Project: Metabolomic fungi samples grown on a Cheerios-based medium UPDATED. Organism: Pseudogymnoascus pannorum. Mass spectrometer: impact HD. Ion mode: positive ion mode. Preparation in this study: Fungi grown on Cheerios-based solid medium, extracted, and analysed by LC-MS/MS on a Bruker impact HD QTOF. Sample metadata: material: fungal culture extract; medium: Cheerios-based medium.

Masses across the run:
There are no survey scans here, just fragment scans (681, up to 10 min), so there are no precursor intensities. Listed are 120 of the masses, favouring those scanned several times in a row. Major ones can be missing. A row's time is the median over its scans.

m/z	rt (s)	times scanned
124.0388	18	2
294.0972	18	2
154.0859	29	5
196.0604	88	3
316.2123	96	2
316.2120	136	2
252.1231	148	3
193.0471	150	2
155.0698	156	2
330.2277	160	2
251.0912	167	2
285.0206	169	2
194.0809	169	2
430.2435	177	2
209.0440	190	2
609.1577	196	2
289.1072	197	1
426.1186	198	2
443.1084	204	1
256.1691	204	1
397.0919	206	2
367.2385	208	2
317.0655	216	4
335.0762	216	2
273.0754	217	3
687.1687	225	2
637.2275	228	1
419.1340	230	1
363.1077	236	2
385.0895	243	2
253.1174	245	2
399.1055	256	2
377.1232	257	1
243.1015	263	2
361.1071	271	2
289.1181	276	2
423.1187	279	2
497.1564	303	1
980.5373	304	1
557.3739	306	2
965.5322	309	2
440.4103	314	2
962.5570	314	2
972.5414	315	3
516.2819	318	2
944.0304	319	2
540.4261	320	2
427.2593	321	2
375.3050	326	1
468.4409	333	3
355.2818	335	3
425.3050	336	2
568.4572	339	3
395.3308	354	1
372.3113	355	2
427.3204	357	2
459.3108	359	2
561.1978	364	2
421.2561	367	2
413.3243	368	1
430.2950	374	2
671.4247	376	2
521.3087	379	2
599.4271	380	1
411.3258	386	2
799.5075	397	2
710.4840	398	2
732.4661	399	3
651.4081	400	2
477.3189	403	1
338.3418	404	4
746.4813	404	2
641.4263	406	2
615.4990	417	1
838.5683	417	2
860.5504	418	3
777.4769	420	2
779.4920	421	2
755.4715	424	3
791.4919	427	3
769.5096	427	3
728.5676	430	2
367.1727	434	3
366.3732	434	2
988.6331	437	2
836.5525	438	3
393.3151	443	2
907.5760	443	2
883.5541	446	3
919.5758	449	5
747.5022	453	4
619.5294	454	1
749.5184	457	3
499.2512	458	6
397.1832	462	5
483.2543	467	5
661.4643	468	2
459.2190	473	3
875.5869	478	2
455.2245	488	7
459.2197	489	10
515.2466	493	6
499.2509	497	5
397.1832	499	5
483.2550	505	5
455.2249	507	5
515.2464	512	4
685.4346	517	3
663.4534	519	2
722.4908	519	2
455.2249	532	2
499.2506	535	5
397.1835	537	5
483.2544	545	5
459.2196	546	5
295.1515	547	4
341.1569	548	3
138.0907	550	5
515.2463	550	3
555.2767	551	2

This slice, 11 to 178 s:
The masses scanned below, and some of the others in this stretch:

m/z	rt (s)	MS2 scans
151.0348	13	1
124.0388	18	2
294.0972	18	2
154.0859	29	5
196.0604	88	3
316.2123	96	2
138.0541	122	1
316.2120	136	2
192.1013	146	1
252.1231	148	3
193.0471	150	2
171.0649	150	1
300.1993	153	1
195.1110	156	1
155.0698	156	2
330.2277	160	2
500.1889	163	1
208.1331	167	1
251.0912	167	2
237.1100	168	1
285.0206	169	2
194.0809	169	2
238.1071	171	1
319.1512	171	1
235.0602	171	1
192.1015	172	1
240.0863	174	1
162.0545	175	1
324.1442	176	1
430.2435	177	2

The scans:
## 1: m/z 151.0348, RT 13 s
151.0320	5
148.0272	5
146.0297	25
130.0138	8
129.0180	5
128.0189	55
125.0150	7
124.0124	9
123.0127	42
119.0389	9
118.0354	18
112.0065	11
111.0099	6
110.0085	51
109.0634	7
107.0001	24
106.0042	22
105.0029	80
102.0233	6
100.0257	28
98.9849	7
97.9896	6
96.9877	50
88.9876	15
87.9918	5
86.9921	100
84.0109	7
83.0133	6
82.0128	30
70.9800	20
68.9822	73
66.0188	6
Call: Reads as magnesium adduct ion (MgC5H7N2O2+). Confidence 0.53.

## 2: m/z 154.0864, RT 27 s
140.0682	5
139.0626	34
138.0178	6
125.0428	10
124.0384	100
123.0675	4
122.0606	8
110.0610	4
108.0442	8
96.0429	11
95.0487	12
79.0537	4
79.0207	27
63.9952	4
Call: Likely formula C8H11NO2 ([M+H]+, ion C8H12NO2+). Confidence 0.97. Likely class: Benzene and substituted derivatives.
Fragment ions:
95.0487 = C6H7O+ loss of C2H5NO
108.0442 = C6H6NO+ loss of C2H6O
124.0384 = C6H6NO2+ loss of C2H6
139.0626 = C7H9NO2+•
Candidates for C8H11NO2 [M+H]+, with the chance of each:
37% 2,5-dimethoxyaniline, COc1ccc(OC)c(N)c1
19% 2,4-dimethoxyaniline, COc1ccc(N)c(OC)c1
44% not listed

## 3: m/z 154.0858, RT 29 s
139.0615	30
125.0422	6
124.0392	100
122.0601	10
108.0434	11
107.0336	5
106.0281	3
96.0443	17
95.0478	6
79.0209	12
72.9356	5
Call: Likely formula C8H11NO2 ([M+H]+, ion C8H12NO2+). Confidence 0.99. Likely class: Benzene and substituted derivatives.
Fragment ions:
96.0443 = C5H6NO+ loss of C3H6O
108.0434 = C6H6NO+ loss of C2H6O
122.0601 = C7H8NO+ loss of CH4O
124.0392 = C6H6NO2+ loss of C2H6
139.0615 = C7H9NO2+•
Candidates for C8H11NO2 [M+H]+, with the chance of each:
37% 2,5-dimethoxyaniline, COc1ccc(OC)c(N)c1
19% 2,4-dimethoxyaniline, COc1ccc(N)c(OC)c1
44% not listed

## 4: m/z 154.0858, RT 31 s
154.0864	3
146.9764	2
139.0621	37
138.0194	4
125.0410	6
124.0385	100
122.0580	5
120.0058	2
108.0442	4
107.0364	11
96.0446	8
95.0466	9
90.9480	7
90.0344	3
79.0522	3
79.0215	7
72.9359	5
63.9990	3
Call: Formula candidates: C8H12NO2+, score 0.73. Top candidate: [M+H]+ of C8H11NO2. Under C8H12NO2+: assigned product ions: 124.0385 C6H6NO2+, 96.0446 C5H6NO+. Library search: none.

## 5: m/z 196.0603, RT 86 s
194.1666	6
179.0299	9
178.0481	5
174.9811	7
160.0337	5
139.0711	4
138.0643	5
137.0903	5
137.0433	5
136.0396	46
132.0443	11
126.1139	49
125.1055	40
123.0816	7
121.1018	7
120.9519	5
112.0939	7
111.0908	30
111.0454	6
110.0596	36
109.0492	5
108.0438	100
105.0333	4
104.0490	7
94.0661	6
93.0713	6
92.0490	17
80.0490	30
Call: Likely formula C9H9NO4 ([M+H]+, ion C9H10NO4+). Confidence 0.98.
Fragment ions:
80.0490 = C5H6N+
92.0490 = C6H6N+
104.0490 = C7H6N+ loss of C2H4O4
105.0333 = C7H5O+ loss of C2H5NO3
108.0438 = C6H6NO+ loss of C3H4O3
110.0596 = C6H8NO+ loss of C3H2O3
132.0443 = C8H6NO+ loss of CH2O2 + H2O
136.0396 = C7H6NO2+ loss of C2H4O2

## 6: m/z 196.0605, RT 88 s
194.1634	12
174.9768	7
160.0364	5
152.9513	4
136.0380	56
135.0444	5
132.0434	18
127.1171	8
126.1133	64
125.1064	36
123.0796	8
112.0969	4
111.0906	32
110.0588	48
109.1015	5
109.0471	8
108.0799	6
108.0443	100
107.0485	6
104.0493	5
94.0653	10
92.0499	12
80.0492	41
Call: Likely formula C9H9NO4 ([M+H]+, ion C9H10NO4+). Confidence 0.99.
Fragment ions:
80.0492 = C5H6N+
92.0499 = C6H6N+
94.0653 = C6H8N+
104.0493 = C7H6N+ loss of C2H4O4
107.0485 = C7H7O+ loss of C2H3NO3
108.0443 = C6H6NO+ loss of C3H4O3
108.0799 = C7H10N+ loss of C2O4
110.0588 = C6H8NO+ loss of C3H2O3
132.0434 = C8H6NO+ loss of CH2O2 + H2O
135.0444 = C8H7O2+ loss of CH3NO2
136.0380 = C7H6NO2+ loss of C2H4O2

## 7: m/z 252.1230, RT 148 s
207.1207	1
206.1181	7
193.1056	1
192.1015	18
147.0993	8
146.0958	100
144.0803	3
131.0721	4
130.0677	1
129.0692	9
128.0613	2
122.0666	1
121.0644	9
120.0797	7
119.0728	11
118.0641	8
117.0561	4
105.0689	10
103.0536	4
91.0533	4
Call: Likely formula C13H17NO4 ([M+H]+, ion C13H18NO4+). Confidence 1.00. Likely class: Carboxylic acids and derivatives.
Fragment ions:
103.0536 = C8H7+
105.0689 = C8H9+
118.0641 = C8H8N+
119.0728 = C8H9N+•
120.0797 = C8H10N+
121.0644 = C8H9O+
129.0692 = C10H9+
146.0958 = C10H12N+
192.1015 = C11H14NO2+ loss of C2H4O2
Candidates for C13H17NO4 [M+H]+, with the chance of each:
24% 1-methyl hydrogen 3-phenyl-2(s),2'(s)-iminodipropionate, COC(=O)C(Cc1ccccc1)NC(C)C(=O)O
76% not listed

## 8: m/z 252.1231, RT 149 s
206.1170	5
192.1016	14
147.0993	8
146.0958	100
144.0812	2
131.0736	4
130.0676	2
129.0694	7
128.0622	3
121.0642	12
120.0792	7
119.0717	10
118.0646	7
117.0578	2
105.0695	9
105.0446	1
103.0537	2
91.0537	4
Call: Likely formula C13H17NO4 ([M+H]+, ion C13H18NO4+). Confidence 1.00. Likely class: Carboxylic acids and derivatives.
Fragment ions:
91.0537 = C7H7+
105.0695 = C8H9+
118.0646 = C8H8N+
119.0717 = C8H9N+•
121.0642 = C8H9O+
129.0694 = C10H9+
146.0958 = C10H12N+
192.1016 = C11H14NO2+ loss of C2H4O2
206.1170 = C12H16NO2+ loss of CH2O2
Candidates for C13H17NO4 [M+H]+, with the chance of each:
24% 1-methyl hydrogen 3-phenyl-2(s),2'(s)-iminodipropionate, COC(=O)C(Cc1ccccc1)NC(C)C(=O)O
76% not listed

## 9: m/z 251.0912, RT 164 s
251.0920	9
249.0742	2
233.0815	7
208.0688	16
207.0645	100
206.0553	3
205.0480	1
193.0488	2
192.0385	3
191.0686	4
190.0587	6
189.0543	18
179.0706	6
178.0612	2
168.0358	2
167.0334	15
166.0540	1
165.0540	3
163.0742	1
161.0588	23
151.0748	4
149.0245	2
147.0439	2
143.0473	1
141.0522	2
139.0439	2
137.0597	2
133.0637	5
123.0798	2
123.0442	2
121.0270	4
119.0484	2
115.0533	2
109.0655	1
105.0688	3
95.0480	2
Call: Likely formula C13H14O5 ([M+H]+, ion C13H15O5+). Confidence 0.99. Likely class: Benzopyrans.
Fragment ions:
121.0270 = C7H5O2+
133.0637 = C9H9O+
161.0588 = C10H9O2+ loss of C3H6O3
167.0334 = C8H7O4+ loss of C5H8O
189.0543 = C11H9O3+ loss of C2H6O2
191.0686 = C11H11O3+ loss of C2H4O2
207.0645 = C11H11O4+ loss of C2H4O
251.0920 = C13H15O5+ (precursor)
Candidates for C13H14O5 [M+H]+, with the chance of each:
24% 2-(2'-hydroxypropyl)-5-methyl-7,8-dihydroxy-chromone, Cc1cc(O)c(O)c2oc(CC(C)O)cc(=O)c12
76% not listed

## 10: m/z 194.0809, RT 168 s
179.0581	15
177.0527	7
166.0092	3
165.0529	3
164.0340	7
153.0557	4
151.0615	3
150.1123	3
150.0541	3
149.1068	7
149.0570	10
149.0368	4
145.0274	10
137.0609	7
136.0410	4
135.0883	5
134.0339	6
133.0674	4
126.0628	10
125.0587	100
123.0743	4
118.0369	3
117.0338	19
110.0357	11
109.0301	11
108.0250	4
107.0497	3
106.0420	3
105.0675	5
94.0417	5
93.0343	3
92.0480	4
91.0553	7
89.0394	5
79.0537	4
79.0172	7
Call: Ion formula C10H12NO3+; adduct and structure open. Confidence 0.93.
Fragment ions:
79.0172 = C5H3O+
79.0537 = C6H7+
110.0357 = C6H6O2+•
117.0338 = C8H5O+ loss of C2H7NO2
125.0587 = C7H9O2+ loss of C3H3NO
145.0274 = C9H5O2+
164.0340 = C8H6NO3+ loss of C2H6

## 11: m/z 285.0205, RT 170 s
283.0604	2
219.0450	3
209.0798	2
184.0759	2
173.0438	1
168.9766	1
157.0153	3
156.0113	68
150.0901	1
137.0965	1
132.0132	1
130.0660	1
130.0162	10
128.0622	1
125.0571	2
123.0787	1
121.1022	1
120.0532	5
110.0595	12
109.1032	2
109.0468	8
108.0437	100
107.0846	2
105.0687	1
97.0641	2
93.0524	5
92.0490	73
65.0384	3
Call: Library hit: Sulfachloropyridazine; C10H9ClN4O2S; [M+H]+; O=S(=O)(Nc1ccc(Cl)nn1)c1ccc(N)cc1.
Fragment ions:
65.0384 = C5H5+
92.0490 = C6H6N+ from *c1ccc(N)cc1
108.0437 = C6H6NO+
110.0595 = C6H8NO+
130.0162 = C4H5ClN3+ from *Nc1ccc(Cl)nn1
156.0113 = C6H6NO2S+ from *S(=O)(=O)c1ccc(N)cc1

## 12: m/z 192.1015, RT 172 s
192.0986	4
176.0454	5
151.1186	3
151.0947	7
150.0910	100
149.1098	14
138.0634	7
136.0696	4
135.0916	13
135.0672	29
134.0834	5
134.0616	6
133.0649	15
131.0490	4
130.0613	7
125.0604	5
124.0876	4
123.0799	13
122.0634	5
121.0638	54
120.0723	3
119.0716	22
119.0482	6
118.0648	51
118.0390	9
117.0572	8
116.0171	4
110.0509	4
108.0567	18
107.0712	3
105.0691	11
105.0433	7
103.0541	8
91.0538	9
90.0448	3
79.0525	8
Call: Level 3: related to the [M+H]+ ion of N-Acetyl-O-methyltyrosine, COc1ccc(CC(NC(C)=O)C(=O)O)cc1, with -CH2O2 (-46.0055 Da). Ion C11H14NO2+, neutral C11H13NO2. Treat the relationship as a lead only.
Fragment ions:
91.0538 = C7H7+
103.0541 = C8H7+ loss of C3H7NO2
105.0691 = C8H9+ loss of C3H5NO2
108.0567 = C7H8O+•
118.0648 = C8H8N+ loss of C3H6O2
119.0716 = C8H9N+•
121.0638 = C8H9O+ loss of C3H5NO
133.0649 = C9H9O+ loss of C2H5NO
135.0672 = C8H9NO+•
150.0910 = C9H12NO+ loss of C2H2O

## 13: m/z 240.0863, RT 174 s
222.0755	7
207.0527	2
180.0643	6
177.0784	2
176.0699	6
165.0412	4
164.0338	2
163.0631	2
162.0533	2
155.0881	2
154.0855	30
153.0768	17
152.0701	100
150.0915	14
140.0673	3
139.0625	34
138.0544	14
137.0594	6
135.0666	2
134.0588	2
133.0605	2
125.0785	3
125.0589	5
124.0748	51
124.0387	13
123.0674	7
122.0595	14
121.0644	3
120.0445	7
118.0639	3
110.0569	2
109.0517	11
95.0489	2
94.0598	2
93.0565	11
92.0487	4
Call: [M+H]+ of C11H13NO5, probably 3-(2,4-dimethoxyanilino)-3-oxopropanoic acid, COc1ccc(NC(=O)CC(=O)O)c(OC)c1. Confidence 0.74.
Fragment ions:
92.0487 = C6H6N+
93.0565 = C6H7N+•
109.0517 = C6H7NO+•
120.0445 = C7H6NO+
122.0595 = C7H8NO+
124.0387 = C6H6NO2+
124.0748 = C7H10NO+
125.0589 = C7H9O2+
137.0594 = C8H9O2+ from *c1ccc(OC)cc1OC
138.0544 = C7H8NO2+
139.0625 = C7H9NO2+•
150.0915 = C9H12NO+ loss of C2H2O4
152.0701 = C8H10NO2+ from *Nc1ccc(OC)cc1OC
154.0855 = C8H12NO2+ from *Nc1ccc(OC)cc1OC
176.0699 = C10H10NO2+ loss of CH2O2 + H2O
180.0643 = C9H10NO3+ from *C(=O)Nc1ccc(OC)cc1OC
222.0755 = C11H12NO4+ loss of H2O
Candidates for C11H13NO5 [M+H]+, with the chance of each:
74% 3-(2,4-dimethoxyanilino)-3-oxopropanoic acid, COc1ccc(NC(=O)CC(=O)O)c(OC)c1
26% not listed

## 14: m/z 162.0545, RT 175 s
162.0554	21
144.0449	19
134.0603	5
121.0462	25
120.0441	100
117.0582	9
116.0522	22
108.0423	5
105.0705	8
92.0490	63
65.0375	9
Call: Likely formula C9H7NO2 ([M+H]+, ion C9H8NO2+). Confidence 0.86. Likely class: Quinolines and derivatives. This scan alone may not settle the call.
Fragment ions:
65.0375 = C5H5+ loss of C4H3NO2
92.0490 = C6H6N+ loss of C3H2O2
120.0441 = C7H6NO+ loss of C2H2O
134.0603 = C8H8NO+ loss of CO
162.0554 = C9H8NO2+ (precursor)

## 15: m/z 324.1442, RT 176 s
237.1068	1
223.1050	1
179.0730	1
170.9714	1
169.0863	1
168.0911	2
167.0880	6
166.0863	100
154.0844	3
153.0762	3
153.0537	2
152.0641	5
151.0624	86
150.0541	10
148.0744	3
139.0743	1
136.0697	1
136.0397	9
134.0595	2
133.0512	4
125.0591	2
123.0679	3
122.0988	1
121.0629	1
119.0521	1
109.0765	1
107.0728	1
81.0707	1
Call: Ion formula probably C16H22NO6+. This ion alone may not settle the call. Confidence 0.73.
Fragment ions:
136.0397 = C7H6NO2+
150.0541 = C8H8NO2+
151.0624 = C8H9NO2+•
166.0863 = C9H12NO2+

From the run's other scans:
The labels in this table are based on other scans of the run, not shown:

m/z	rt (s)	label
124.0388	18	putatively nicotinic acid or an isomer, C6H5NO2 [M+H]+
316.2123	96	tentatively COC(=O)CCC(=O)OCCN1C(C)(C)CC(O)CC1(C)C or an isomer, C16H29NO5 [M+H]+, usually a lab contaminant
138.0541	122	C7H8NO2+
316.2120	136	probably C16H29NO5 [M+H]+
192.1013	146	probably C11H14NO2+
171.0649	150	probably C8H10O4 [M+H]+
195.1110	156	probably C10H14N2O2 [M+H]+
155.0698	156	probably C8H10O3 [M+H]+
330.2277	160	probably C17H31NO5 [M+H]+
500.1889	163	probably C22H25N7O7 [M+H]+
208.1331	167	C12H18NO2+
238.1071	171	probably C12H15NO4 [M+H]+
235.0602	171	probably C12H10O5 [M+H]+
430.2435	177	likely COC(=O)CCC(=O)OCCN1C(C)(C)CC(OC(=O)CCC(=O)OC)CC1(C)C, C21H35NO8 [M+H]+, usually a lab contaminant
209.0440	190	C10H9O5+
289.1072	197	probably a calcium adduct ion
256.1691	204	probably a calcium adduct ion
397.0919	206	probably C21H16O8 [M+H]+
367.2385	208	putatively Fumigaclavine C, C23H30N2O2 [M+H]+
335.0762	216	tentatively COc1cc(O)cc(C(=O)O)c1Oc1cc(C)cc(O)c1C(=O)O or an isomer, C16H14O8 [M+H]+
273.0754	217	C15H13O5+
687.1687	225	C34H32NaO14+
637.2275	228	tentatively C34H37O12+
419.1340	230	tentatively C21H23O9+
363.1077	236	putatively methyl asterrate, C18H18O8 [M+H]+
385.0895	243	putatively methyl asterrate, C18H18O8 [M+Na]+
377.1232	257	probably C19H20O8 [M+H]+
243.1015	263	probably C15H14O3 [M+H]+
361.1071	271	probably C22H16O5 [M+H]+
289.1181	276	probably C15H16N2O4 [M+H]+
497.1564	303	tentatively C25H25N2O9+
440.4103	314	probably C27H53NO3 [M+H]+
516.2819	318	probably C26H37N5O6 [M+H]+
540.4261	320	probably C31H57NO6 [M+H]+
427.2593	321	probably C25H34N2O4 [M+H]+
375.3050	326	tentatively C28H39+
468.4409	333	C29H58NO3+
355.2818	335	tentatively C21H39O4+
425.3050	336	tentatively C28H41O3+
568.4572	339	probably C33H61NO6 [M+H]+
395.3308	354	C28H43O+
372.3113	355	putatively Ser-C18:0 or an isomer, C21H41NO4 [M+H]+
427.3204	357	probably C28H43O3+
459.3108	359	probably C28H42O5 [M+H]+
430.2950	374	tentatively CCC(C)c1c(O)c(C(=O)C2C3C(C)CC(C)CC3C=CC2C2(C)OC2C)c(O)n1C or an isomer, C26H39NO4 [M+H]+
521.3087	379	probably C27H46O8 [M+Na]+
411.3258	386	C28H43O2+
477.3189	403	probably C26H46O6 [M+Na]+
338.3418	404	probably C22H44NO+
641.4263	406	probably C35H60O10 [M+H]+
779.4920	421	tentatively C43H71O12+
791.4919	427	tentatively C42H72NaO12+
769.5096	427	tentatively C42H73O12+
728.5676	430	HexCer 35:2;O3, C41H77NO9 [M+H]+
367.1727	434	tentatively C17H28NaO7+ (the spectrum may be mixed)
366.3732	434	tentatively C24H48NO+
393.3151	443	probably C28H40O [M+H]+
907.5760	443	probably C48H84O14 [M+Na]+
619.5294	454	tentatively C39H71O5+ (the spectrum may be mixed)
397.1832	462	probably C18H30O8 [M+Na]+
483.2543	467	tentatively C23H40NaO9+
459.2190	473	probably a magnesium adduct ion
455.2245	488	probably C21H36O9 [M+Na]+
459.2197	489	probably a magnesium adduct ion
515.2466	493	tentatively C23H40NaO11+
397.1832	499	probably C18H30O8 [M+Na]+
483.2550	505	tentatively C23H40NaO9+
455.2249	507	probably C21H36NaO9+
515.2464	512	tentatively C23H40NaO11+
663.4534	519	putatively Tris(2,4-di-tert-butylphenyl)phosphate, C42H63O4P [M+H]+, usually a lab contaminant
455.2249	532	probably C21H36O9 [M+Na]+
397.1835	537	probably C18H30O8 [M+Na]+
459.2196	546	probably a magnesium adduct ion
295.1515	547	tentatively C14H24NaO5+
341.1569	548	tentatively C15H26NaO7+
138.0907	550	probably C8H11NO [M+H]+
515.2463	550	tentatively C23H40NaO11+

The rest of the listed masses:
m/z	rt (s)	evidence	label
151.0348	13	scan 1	probably a magnesium adduct ion
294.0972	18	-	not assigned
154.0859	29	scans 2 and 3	probably C8H11NO2 [M+H]+
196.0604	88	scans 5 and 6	probably C9H9NO4 [M+H]+
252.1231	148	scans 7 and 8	probably C13H17NO4 [M+H]+
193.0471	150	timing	probably [M+Na]+ of the molecule that gives 171.0649 (C8H10O4)
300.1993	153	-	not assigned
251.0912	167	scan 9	probably C13H14O5 [M+H]+
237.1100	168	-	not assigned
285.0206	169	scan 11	putatively Sulfachloropyridazine, C10H9ClN4O2S [M+H]+, often an added standard
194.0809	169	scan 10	C10H12NO3+
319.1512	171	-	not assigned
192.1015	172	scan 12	probably C11H13NO2 [M+H]+
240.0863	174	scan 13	likely 3-(2,4-dimethoxyanilino)-3-oxopropanoic acid, C11H13NO5 [M+H]+
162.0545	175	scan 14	probably C9H7NO2 [M+H]+
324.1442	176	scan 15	tentatively C16H22NO6+
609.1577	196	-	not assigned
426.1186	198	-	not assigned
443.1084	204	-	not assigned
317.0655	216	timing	probably [M+H-H2O]+ of the molecule that gives 335.0762 (tentatively COc1cc(O)cc(C(=O)O)c1Oc1cc(C)cc(O)c1C(=O)O or an isomer)
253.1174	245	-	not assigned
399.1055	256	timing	probably [M+Na]+ of the molecule that gives 377.1232 (C19H20O8)
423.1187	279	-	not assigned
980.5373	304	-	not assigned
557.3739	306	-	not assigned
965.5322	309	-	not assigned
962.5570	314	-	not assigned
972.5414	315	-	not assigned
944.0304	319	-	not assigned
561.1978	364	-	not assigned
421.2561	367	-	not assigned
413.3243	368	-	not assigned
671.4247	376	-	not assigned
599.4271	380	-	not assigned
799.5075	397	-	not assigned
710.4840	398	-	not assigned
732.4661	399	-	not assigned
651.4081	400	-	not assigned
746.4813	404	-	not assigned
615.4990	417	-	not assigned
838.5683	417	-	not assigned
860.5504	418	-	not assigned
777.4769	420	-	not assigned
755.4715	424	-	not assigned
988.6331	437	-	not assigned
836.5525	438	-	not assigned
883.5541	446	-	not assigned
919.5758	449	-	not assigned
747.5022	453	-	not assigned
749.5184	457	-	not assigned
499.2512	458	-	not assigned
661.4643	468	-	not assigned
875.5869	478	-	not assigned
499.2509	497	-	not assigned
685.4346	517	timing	probably [M+Na]+ of the molecule that gives 663.4534 (putatively Tris(2,4-di-tert-butylphenyl)phosphate), usually a lab contaminant
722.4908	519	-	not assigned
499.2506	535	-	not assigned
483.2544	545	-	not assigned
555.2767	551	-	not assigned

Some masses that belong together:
- At 150 s, 2 masses probably come from one molecule, C8H10O4: 171.0649 [M+H]+ and 193.0471 [M+Na]+.
- At 216 s, 2 masses probably come from one molecule, tentatively COc1cc(O)cc(C(=O)O)c1Oc1cc(C)cc(O)c1C(=O)O or an isomer (C16H14O8): 335.0762 [M+H]+ and 317.0655 [M+H-H2O]+.
- At 257 s, 2 masses probably come from one molecule, C19H20O8: 377.1232 [M+H]+ and 399.1055 [M+Na]+.
- At 519 s, 2 masses probably come from one molecule, putatively Tris(2,4-di-tert-butylphenyl)phosphate (C42H63O4P), usually a lab contaminant: 663.4534 [M+H]+ and 685.4346 [M+Na]+.